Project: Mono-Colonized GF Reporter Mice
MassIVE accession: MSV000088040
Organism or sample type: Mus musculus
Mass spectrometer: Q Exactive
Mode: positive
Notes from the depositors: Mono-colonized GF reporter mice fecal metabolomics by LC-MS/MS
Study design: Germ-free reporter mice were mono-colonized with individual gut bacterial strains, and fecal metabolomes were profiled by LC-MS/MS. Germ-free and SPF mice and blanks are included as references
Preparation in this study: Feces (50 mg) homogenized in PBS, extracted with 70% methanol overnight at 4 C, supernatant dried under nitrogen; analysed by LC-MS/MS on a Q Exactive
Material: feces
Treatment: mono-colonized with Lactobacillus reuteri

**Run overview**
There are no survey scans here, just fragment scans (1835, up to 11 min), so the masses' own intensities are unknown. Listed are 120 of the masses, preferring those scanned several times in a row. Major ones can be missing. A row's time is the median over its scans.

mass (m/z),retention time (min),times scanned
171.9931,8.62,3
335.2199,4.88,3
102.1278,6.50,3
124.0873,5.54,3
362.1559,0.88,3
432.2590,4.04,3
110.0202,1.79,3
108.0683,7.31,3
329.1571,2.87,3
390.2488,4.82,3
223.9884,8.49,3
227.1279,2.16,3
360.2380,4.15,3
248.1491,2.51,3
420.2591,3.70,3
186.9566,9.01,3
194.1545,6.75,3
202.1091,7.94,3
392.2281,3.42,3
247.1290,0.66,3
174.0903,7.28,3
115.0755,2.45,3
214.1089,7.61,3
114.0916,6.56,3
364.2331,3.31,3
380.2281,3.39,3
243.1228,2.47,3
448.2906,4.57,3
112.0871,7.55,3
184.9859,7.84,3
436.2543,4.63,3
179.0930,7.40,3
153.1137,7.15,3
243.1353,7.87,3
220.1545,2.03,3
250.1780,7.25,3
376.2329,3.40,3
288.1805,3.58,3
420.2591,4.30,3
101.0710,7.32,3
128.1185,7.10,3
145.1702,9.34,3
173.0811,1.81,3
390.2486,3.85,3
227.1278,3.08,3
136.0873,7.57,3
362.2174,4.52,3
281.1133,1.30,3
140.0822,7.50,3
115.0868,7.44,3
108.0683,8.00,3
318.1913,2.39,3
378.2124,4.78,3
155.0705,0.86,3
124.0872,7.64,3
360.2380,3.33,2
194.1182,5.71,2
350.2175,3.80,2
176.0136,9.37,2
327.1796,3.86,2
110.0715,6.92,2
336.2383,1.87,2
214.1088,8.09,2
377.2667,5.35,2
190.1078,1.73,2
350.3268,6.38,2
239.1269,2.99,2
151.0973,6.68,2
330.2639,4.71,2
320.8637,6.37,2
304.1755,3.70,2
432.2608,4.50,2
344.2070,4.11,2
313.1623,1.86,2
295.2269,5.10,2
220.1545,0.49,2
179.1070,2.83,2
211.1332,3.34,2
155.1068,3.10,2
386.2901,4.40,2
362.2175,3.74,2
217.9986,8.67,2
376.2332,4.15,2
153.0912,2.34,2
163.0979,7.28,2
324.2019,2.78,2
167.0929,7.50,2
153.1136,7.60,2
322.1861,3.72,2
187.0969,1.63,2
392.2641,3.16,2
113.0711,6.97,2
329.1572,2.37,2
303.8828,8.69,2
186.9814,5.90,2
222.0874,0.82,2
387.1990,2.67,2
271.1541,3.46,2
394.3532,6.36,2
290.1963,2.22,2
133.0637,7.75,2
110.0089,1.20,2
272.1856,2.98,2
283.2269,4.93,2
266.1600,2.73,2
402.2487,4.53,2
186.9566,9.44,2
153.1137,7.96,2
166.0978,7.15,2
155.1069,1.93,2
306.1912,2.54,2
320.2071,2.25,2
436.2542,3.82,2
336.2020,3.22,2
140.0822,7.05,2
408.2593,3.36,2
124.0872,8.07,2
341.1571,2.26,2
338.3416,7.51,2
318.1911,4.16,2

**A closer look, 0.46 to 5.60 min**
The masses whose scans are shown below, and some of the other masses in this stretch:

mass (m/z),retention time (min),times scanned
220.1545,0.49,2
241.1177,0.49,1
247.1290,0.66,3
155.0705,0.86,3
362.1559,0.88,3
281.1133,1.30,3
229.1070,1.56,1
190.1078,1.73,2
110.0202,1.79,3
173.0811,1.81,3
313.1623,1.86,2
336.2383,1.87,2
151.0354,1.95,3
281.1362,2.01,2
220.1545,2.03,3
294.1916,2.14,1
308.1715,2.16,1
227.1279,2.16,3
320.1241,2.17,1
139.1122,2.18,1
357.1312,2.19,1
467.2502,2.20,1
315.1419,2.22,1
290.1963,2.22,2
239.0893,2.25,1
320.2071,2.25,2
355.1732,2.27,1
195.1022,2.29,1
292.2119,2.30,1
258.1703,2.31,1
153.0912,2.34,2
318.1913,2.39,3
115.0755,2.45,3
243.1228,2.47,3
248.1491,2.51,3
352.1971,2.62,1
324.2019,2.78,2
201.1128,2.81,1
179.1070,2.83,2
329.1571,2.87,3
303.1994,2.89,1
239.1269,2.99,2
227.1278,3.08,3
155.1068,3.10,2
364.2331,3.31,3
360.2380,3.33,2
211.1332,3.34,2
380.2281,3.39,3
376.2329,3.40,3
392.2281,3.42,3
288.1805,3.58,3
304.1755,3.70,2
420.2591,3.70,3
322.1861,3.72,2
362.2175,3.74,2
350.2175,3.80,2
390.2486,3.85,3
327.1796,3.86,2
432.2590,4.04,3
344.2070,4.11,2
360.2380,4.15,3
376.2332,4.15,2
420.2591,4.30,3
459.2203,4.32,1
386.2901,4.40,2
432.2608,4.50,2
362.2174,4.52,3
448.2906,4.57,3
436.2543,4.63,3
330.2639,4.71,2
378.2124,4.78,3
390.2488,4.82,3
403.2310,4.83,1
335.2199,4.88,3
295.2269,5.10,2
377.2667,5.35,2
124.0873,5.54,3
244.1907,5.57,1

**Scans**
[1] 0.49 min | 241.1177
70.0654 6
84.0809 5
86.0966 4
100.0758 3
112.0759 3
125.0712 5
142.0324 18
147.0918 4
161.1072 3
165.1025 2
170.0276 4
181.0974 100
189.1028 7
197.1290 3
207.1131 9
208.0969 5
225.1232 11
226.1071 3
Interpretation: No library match. No confident formula. Precursor loses C2H4O2 to 181.0974. Low-mass fragments fit 125.0712 C6H9N2O+, 84.0809 C5H10N+, 70.0654 C4H8N+.

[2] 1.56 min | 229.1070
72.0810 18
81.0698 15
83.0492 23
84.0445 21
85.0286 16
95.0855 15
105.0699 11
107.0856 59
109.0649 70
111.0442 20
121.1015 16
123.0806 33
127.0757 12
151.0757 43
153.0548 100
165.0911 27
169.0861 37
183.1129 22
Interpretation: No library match. No confident formula. Precursor loses C2H4O2 to 169.0861, CH2O2 + H2O to 165.0911, C6H10O4 to 83.0492. Low-mass fragments fit 153.0548 C8H9O3+, 151.0757 C9H11O2+, 127.0757 C7H11O2+, 111.0442 C6H7O2+, 109.0649 C7H9O+, 107.0856 C8H11+, 105.0699 C8H9+, 95.0855 C7H11+, 85.0286 C4H5O2+, 84.0445 C4H6NO+, 83.0492 C5H7O+, 81.0698 C6H9+, 72.0810 C4H10N+. Possible markers: 84.0445 (glutamate or glutamine fragment).

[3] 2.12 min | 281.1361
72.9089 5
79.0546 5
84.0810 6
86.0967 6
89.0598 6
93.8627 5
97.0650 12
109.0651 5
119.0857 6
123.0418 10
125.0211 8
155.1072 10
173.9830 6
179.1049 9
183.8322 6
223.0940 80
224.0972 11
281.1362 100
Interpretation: Tentative composition C13H22NaO5+.
Annotated peaks:
  281.1362 C13H22NaO5+ (precursor)
  223.0940 C10H16NaO4+ (loss of C3H6O)
  179.1049 C9H16NaO2+
  155.1072 C9H15O2+
  125.0211 C4H6NaO3+
  123.0418 C5H8NaO2+
  119.0857 C9H11+
  109.0651 C7H9O+
  97.0650 C6H9O+
  89.0598 C4H9O2+
  79.0546 C6H7+

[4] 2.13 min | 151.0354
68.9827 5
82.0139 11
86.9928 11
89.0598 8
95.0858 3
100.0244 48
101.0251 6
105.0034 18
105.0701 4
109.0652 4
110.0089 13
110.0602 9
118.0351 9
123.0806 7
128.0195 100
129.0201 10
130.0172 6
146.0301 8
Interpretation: Probably not a sample metabolite as such: magnesium adduct ion, MgC5H7N2O2+.

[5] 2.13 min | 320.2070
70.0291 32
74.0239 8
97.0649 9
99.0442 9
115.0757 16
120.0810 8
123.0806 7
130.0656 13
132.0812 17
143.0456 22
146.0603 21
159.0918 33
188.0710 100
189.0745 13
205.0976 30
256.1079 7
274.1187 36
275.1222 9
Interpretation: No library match. No confident formula. Low-mass fragments fit 159.0918 C10H11N2+, 120.0810 C8H10N+, 115.0757 C6H11O2+, 99.0442 C5H7O2+, 97.0649 C6H9O+, 74.0239 C2H4NO2+, 70.0291 C3H4NO+. Possible markers: 159.0918 (tryptophan immonium).

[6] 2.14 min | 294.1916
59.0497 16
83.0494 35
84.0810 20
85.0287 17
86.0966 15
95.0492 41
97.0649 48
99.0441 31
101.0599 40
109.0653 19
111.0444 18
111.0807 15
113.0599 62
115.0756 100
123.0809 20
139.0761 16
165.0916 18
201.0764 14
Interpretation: Tentative composition C13H28NO6+.
Annotated peaks:
  165.0916 C10H13O2+
  139.0761 C8H11O2+
  115.0756 C6H11O2+
  113.0599 C6H9O2+
  111.0807 C7H11O+
  111.0444 C6H7O2+
  109.0653 C7H9O+
  101.0599 C5H9O2+
  99.0441 C5H7O2+
  97.0649 C6H9O+
  95.0492 C6H7O+
  85.0287 C4H5O2+
  83.0494 C5H7O+
  59.0497 C3H7O+

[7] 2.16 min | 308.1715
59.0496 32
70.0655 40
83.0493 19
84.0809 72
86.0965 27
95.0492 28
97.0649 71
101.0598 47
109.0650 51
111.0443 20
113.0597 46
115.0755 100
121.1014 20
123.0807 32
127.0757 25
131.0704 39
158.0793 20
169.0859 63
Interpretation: Tentative composition C13H26NO7+.
Annotated peaks:
  169.0859 C9H13O3+
  131.0704 C6H11O3+
  127.0757 C7H11O2+
  115.0755 C6H11O2+
  113.0597 C6H9O2+
  111.0443 C6H7O2+
  109.0650 C7H9O+
  101.0598 C5H9O2+
  97.0649 C6H9O+
  95.0492 C6H7O+
  83.0493 C5H7O+
  59.0496 C3H7O+

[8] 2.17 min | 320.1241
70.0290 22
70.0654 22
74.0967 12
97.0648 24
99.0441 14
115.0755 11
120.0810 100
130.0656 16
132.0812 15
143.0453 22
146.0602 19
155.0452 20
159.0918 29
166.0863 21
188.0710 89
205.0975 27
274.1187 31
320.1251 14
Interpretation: [M+H]+ of C15H17N3O5; a weak lead is aspartyltryptophan, NC(CC(=O)O)C(=O)NC(Cc1c[nH]c2ccccc12)C(=O)O or something close to it. Class: Carboxylic acids and derivatives.
Possible structures for C15H17N3O5 [M+H]+ (probability):
  aspartyltryptophan, NC(CC(=O)O)C(=O)NC(Cc1c[nH]c2ccccc12)C(=O)O (34%)
  NC(CC(=O)NC(Cc1c[nH]c2ccccc12)C(=O)O)C(=O)O (3%)
  not listed (63%)
Annotated peaks:
  320.1251 C15H18N3O5+ (precursor)
  274.1187 C14H16N3O3+ (loss of CH2O2)
  205.0975 C11H13N2O2+
  188.0710 C11H10NO2+
  166.0863 C9H12NO2+
  159.0918 C10H11N2+
  155.0452 C6H7N2O3+
  146.0602 C9H8NO+
  143.0453 C5H7N2O3+
  132.0812 C9H10N+
  130.0656 C9H8N+
  120.0810 C8H10N+
  115.0755 C6H11O2+
  99.0441 C5H7O2+
  97.0648 C6H9O+
  74.0967 C4H12N+
  70.0654 C4H8N+
  70.0290 C3H4NO+

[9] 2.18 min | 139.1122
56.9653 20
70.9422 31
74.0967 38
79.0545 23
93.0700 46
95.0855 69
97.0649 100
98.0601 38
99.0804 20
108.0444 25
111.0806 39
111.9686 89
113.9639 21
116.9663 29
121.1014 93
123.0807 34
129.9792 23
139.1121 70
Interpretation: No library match. No confident formula. Precursor loses C2H4 to 111.0806, C3H6 to 97.0649, C2H6O to 93.0700. Low-mass fragments fit 111.0806 C7H11O+, 99.0804 C6H11O+, 97.0649 C6H9O+, 95.0855 C7H11+, 93.0700 C7H9+, 79.0545 C6H7+.

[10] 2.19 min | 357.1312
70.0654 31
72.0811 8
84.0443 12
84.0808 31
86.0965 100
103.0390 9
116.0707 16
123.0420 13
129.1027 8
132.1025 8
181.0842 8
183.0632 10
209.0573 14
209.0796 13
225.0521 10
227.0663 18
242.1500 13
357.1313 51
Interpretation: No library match. No confident formula. Low-mass fragments fit 132.1025 C6H14NO2+, 129.1027 C6H13N2O+, 116.0707 C5H10NO2+, 103.0390 C4H7O3+, 86.0965 C5H12N+, 84.0808 C5H10N+, 84.0443 C4H6NO+, 72.0811 C4H10N+, 70.0654 C4H8N+. Possible markers: 86.0965 (leucine or isoleucine immonium), 84.0808 (lysine or pipecolate immonium), 70.0654 (proline immonium).

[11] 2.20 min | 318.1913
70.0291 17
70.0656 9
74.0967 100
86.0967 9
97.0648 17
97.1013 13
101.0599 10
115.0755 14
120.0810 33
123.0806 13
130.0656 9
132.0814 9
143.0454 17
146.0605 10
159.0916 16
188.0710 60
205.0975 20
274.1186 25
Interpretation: The ion is C15H28NO6+. This scan alone may not settle the call.
Annotated peaks:
  115.0755 C6H11O2+
  101.0599 C5H9O2+
  97.1013 C7H13+
  97.0648 C6H9O+

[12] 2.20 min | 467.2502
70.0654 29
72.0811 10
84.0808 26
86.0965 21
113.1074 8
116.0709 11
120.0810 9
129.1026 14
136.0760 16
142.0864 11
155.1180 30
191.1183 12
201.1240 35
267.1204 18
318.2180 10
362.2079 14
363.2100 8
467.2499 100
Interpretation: Tentative composition C22H35N4O7+. This scan alone may not settle the call.
Annotated peaks:
  467.2499 C22H35N4O7+ (precursor)
  362.2079 C19H28N3O4+
  318.2180 C18H28N3O2+
  201.1240 C9H17N2O3+
  191.1183 C11H15N2O+
  155.1180 C8H15N2O+
  142.0864 C7H12NO2+
  136.0760 C8H10NO+
  129.1026 C6H13N2O+
  120.0810 C8H10N+
  116.0709 C5H10NO2+
  113.1074 C6H13N2+
  86.0965 C5H12N+
  84.0808 C5H10N+
  72.0811 C4H10N+
  70.0654 C4H8N+

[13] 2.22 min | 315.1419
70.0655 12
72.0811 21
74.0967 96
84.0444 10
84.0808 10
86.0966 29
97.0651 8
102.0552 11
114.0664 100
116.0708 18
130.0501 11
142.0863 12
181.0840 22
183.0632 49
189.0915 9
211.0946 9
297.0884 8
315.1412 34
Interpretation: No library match. No confident formula. Low-mass fragments fit 142.0863 C7H12NO2+, 130.0501 C5H8NO3+, 116.0708 C5H10NO2+, 114.0664 C4H8N3O+, 102.0552 C4H8NO2+, 97.0651 C6H9O+, 86.0966 C5H12N+, 84.0808 C5H10N+, 84.0444 C4H6NO+, 74.0967 C4H12N+, 72.0811 C4H10N+, 70.0655 C4H8N+. Possible markers: 86.0966 (leucine or isoleucine immonium).

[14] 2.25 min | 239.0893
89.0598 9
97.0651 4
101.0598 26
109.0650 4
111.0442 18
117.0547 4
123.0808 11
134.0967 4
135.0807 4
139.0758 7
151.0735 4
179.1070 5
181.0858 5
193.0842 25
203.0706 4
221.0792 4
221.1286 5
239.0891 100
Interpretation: Tentative composition C10H16NaO5+. This scan alone may not settle the call.
Annotated peaks:
  239.0891 C10H16NaO5+ (precursor)
  221.0792 C10H14NaO4+ (loss of H2O)
  193.0842 C9H14NaO3+ (loss of CH2O2)
  181.0858 C10H13O3+
  151.0735 C7H12NaO2+ (loss of C3H4O3)
  139.0758 C8H11O2+
  135.0807 C9H11O+
  117.0547 C5H9O3+
  111.0442 C6H7O2+
  109.0650 C7H9O+
  101.0598 C5H9O2+
  97.0651 C6H9O+
  89.0598 C4H9O2+

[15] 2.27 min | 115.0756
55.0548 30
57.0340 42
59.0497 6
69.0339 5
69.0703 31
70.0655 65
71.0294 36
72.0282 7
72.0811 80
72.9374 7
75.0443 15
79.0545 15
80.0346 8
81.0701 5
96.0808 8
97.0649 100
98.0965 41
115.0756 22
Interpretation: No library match. No confident formula. Precursor loses H2O to 97.0649, 2 H2O to 79.0545, CH2O2 to 69.0703, C2H4O2 to 55.0548. Low-mass fragments fit 97.0649 C6H9O+, 81.0701 C6H9+, 75.0443 C3H7O2+, 70.0655 C4H8N+, 69.0703 C5H9+, 69.0339 C4H5O+, 59.0497 C3H7O+, 57.0340 C3H5O+, 55.0548 C4H7+. Possible markers: 70.0655 (proline immonium).

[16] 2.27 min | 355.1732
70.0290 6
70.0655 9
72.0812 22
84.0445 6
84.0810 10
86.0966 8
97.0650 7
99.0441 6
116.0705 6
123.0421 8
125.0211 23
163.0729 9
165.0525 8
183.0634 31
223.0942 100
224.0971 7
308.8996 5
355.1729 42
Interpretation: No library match. No confident formula. Low-mass fragments fit 116.0705 C5H10NO2+, 99.0441 C5H7O2+, 97.0650 C6H9O+, 86.0966 C5H12N+, 84.0810 C5H10N+, 84.0445 C4H6NO+, 72.0812 C4H10N+, 70.0655 C4H8N+, 70.0290 C3H4NO+.

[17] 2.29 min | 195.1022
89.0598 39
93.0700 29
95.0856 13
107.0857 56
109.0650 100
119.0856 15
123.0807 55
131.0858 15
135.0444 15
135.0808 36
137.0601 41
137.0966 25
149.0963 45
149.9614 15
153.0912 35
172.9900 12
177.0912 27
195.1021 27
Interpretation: Ion C11H15O3+, likely [M+H]+ of C11H14O3; structure open.
Annotated peaks:
  195.1021 C11H15O3+ (precursor)
  177.0912 C11H13O2+ (loss of H2O)
  153.0912 C9H13O2+ (loss of C2H2O)
  149.0963 C10H13O+ (loss of CH2O2)
  137.0966 C9H13O+ (loss of C2H2O2)
  137.0601 C8H9O2+ (loss of C3H6O)
  135.0808 C9H11O+ (loss of C2H4O2)
  135.0444 C8H7O2+ (loss of C3H8O)
  131.0858 C10H11+ (loss of CH2O2 + H2O)
  119.0856 C9H11+ (loss of C2H4O3)
  109.0650 C7H9O+ (loss of C4H6O2)
  107.0857 C8H11+ (loss of C3H4O3)
  95.0856 C7H11+
  93.0700 C7H9+

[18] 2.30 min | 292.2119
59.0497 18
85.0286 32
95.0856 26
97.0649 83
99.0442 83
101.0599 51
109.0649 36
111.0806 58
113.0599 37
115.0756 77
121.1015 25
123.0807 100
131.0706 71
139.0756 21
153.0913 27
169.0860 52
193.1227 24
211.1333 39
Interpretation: Tentative composition C14H30NO5+. Another ion of the same compound would help confirm this.
Annotated peaks:
  211.1333 C12H19O3+
  193.1227 C12H17O2+
  153.0913 C9H13O2+
  139.0756 C8H11O2+
  131.0706 C6H11O3+
  115.0756 C6H11O2+
  113.0599 C6H9O2+
  111.0806 C7H11O+
  109.0649 C7H9O+
  101.0599 C5H9O2+
  99.0442 C5H7O2+
  97.0649 C6H9O+
  95.0856 C7H11+
  85.0286 C4H5O2+
  59.0497 C3H7O+

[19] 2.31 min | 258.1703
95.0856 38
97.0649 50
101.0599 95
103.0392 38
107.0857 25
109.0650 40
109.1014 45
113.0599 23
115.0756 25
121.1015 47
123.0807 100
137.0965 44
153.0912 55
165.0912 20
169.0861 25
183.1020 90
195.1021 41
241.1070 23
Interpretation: Ion C13H24NO4+, likely [M+NH4]+ of C13H20O4; structure open.
Annotated peaks:
  195.1021 C11H15O3+
  183.1020 C10H15O3+ (loss of C3H9NO)
  169.0861 C9H13O3+ (loss of C4H11NO)
  165.0912 C10H13O2+
  153.0912 C9H13O2+
  137.0965 C9H13O+
  115.0756 C6H11O2+
  113.0599 C6H9O2+
  109.1014 C8H13+
  109.0650 C7H9O+
  107.0857 C8H11+
  103.0392 C4H7O3+
  101.0599 C5H9O2+
  97.0649 C6H9O+
  95.0856 C7H11+

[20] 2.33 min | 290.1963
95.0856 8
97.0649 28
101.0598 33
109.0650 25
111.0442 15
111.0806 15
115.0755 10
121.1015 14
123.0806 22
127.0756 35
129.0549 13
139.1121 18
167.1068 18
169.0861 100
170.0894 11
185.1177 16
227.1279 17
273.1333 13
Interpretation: Tentative composition C14H28NO5+.
Annotated peaks:
  227.1279 C12H19O4+
  185.1177 C10H17O3+
  139.1121 C9H15O+
  129.0549 C6H9O3+
  127.0756 C7H11O2+
  115.0755 C6H11O2+
  111.0806 C7H11O+
  111.0442 C6H7O2+
  109.0650 C7H9O+
  101.0598 C5H9O2+
  97.0649 C6H9O+
  95.0856 C7H11+

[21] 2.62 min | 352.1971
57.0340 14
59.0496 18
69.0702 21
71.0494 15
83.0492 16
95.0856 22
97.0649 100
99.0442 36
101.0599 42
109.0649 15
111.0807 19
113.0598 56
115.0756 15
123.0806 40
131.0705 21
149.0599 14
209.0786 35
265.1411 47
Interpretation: Ion C15H30NO8+, likely [M+NH4]+ of C15H26O8; structure open.
Annotated peaks:
  149.0599 C9H9O2+
  131.0705 C6H11O3+
  115.0756 C6H11O2+
  113.0598 C6H9O2+
  111.0807 C7H11O+
  109.0649 C7H9O+
  101.0599 C5H9O2+
  99.0442 C5H7O2+
  97.0649 C6H9O+
  95.0856 C7H11+
  83.0492 C5H7O+
  71.0494 C4H7O+
  69.0702 C5H9+
  59.0496 C3H7O+
  57.0340 C3H5O+

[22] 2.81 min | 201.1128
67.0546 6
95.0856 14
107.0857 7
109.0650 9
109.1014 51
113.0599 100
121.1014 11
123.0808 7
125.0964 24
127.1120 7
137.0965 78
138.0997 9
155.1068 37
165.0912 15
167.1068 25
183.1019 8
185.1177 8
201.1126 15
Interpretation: Ion C10H17O4+, likely [M+H]+ of C10H16O4; structure open.
Annotated peaks:
  201.1126 C10H17O4+ (precursor)
  183.1019 C10H15O3+ (loss of H2O)
  165.0912 C10H13O2+ (loss of 2 H2O)
  155.1068 C9H15O2+ (loss of CH2O2)
  137.0965 C9H13O+ (loss of CH2O2 + H2O)
  127.1120 C8H15O+ (loss of C2H2O3)
  125.0964 C8H13O+ (loss of C2H4O3)
  113.0599 C6H9O2+ (loss of C4H8O2)
  109.1014 C8H13+ (loss of C2H4O4)
  109.0650 C7H9O+ (loss of C3H8O3)
  107.0857 C8H11+ (loss of C2H6O4)
  95.0856 C7H11+
  67.0546 C5H7+

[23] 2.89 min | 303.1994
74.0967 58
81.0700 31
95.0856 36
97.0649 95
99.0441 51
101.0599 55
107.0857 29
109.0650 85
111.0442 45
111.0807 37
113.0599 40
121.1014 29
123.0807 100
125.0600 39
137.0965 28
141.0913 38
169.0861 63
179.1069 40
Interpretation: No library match. No confident formula. Low-mass fragments fit 141.0913 C8H13O2+, 113.0599 C6H9O2+, 111.0807 C7H11O+, 101.0599 C5H9O2+, 99.0441 C5H7O2+, 97.0649 C6H9O+, 95.0856 C7H11+, 81.0700 C6H9+, 74.0967 C4H12N+.

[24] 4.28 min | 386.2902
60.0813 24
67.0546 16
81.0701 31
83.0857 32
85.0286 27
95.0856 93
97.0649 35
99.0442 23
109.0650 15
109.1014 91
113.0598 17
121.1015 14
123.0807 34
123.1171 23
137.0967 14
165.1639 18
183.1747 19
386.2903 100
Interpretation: The ion is C21H40NO5+.
Annotated peaks:
  386.2903 C21H40NO5+ (precursor)
  183.1747 C12H23O+
  165.1639 C12H21+
  137.0967 C9H13O+
  123.1171 C9H15+
  113.0598 C6H9O2+
  109.1014 C8H13+
  109.0650 C7H9O+
  99.0442 C5H7O2+
  97.0649 C6H9O+
  95.0856 C7H11+
  85.0286 C4H5O2+
  83.0857 C6H11+
  81.0701 C6H9+
  67.0546 C5H7+
  60.0813 C3H10N+

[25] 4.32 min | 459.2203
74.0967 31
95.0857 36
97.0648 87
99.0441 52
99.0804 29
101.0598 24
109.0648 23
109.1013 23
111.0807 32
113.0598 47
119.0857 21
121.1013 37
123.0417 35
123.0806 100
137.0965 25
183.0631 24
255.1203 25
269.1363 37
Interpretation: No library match. No confident formula. Low-mass fragments fit 137.0965 C9H13O+, 119.0857 C9H11+, 113.0598 C6H9O2+, 111.0807 C7H11O+, 109.1013 C8H13+, 109.0648 C7H9O+, 101.0598 C5H9O2+, 99.0804 C6H11O+, 99.0441 C5H7O2+, 97.0648 C6H9O+, 95.0857 C7H11+, 74.0967 C4H12N+.

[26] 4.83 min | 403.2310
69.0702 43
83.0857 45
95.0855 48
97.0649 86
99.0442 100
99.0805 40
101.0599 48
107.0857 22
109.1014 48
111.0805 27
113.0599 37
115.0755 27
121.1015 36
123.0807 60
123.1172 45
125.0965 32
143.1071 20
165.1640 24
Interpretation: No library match. No confident formula. Low-mass fragments fit 165.1640 C12H21+, 143.1071 C8H15O2+, 125.0965 C8H13O+, 123.1172 C9H15+, 115.0755 C6H11O2+, 113.0599 C6H9O2+, 111.0805 C7H11O+, 109.1014 C8H13+, 107.0857 C8H11+, 101.0599 C5H9O2+, 99.0805 C6H11O+, 99.0442 C5H7O2+, 97.0649 C6H9O+, 95.0855 C7H11+, 83.0857 C6H11+, 69.0702 C5H9+.

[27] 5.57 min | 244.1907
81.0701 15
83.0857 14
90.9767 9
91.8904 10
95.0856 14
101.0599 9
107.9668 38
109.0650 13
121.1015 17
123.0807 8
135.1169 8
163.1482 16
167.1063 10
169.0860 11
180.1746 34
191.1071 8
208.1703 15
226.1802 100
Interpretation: Ion C13H26NO3+, likely [M+H]+ of C13H25NO3; structure open.
Annotated peaks:
  226.1802 C13H24NO2+ (loss of H2O)
  208.1703 C13H22NO+ (loss of 2 H2O)
  180.1746 C12H22N+ (loss of CH2O2 + H2O)
  167.1063 C10H15O2+
  163.1482 C12H19+
  135.1169 C10H15+
  109.0650 C7H9O+
  101.0599 C5H9O2+
  95.0856 C7H11+
  83.0857 C6H11+
  81.0701 C6H9+

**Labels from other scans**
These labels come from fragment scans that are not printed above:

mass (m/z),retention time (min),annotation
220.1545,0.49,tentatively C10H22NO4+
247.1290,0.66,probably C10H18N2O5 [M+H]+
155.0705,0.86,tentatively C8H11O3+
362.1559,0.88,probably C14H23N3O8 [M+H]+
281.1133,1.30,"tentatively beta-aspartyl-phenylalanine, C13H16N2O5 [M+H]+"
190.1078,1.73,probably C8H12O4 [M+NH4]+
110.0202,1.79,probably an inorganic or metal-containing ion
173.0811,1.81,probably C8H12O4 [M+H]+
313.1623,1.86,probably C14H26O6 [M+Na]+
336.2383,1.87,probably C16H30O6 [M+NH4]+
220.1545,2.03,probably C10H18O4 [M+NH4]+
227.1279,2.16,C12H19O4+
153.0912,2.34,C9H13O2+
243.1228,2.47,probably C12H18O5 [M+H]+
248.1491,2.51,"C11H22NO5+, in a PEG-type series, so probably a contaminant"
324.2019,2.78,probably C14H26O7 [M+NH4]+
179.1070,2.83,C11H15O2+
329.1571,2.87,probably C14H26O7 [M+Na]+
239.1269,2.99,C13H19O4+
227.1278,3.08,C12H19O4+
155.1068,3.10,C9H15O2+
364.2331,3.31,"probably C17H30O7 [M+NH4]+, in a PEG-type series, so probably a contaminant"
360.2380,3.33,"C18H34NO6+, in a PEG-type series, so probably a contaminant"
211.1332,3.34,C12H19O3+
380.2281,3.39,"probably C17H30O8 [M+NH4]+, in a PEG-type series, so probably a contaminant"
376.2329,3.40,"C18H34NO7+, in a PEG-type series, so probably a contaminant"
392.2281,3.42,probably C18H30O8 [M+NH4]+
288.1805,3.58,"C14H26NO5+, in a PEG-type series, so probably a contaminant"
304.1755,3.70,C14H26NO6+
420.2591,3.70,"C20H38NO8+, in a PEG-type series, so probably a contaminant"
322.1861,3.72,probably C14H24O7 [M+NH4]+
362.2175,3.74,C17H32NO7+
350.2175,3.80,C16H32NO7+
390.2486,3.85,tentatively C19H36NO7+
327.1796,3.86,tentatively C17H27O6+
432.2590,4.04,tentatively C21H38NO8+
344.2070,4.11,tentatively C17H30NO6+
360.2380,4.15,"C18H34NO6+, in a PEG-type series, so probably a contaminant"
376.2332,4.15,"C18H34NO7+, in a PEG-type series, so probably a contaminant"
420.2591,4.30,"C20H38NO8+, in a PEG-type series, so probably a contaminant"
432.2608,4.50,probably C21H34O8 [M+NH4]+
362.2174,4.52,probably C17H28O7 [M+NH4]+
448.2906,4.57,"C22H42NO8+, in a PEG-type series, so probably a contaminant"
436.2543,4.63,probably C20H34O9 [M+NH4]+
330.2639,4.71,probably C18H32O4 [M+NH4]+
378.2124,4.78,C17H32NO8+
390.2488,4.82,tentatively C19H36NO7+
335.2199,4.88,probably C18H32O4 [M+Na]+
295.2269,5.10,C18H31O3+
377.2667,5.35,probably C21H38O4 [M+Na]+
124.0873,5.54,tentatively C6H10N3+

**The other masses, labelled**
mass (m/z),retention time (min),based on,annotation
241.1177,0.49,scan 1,unlabelled
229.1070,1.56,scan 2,unlabelled
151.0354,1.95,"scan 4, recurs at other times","probably a magnesium adduct ion (perhaps background, or a peak's tail)"
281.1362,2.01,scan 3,tentatively C13H22NaO5+
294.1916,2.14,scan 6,tentatively C13H28NO6+
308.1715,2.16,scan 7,tentatively C13H26NO7+
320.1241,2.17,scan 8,"tentatively aspartyltryptophan or an isomer, C15H17N3O5 [M+H]+"
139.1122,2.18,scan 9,unlabelled
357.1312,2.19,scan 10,unlabelled
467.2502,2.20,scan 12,tentatively C22H35N4O7+
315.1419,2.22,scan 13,unlabelled
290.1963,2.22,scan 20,"tentatively C14H28NO5+, in a PEG-type series, so probably a contaminant"
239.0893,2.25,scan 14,tentatively C10H16NaO5+
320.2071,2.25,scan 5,unlabelled
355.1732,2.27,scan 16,unlabelled
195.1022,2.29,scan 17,probably C11H14O3 [M+H]+
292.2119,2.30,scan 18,tentatively C14H30NO5+
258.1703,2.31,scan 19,probably C13H20O4 [M+NH4]+
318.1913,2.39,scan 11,"probably C15H28NO6+, in a PEG-type series, so probably a contaminant"
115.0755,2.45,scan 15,unlabelled
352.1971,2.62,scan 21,probably C15H26O8 [M+NH4]+
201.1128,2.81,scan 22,probably C10H16O4 [M+H]+
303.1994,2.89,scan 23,unlabelled
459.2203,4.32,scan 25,unlabelled
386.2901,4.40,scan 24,C21H40NO5+
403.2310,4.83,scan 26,unlabelled
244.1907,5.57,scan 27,probably C13H25NO3 [M+H]+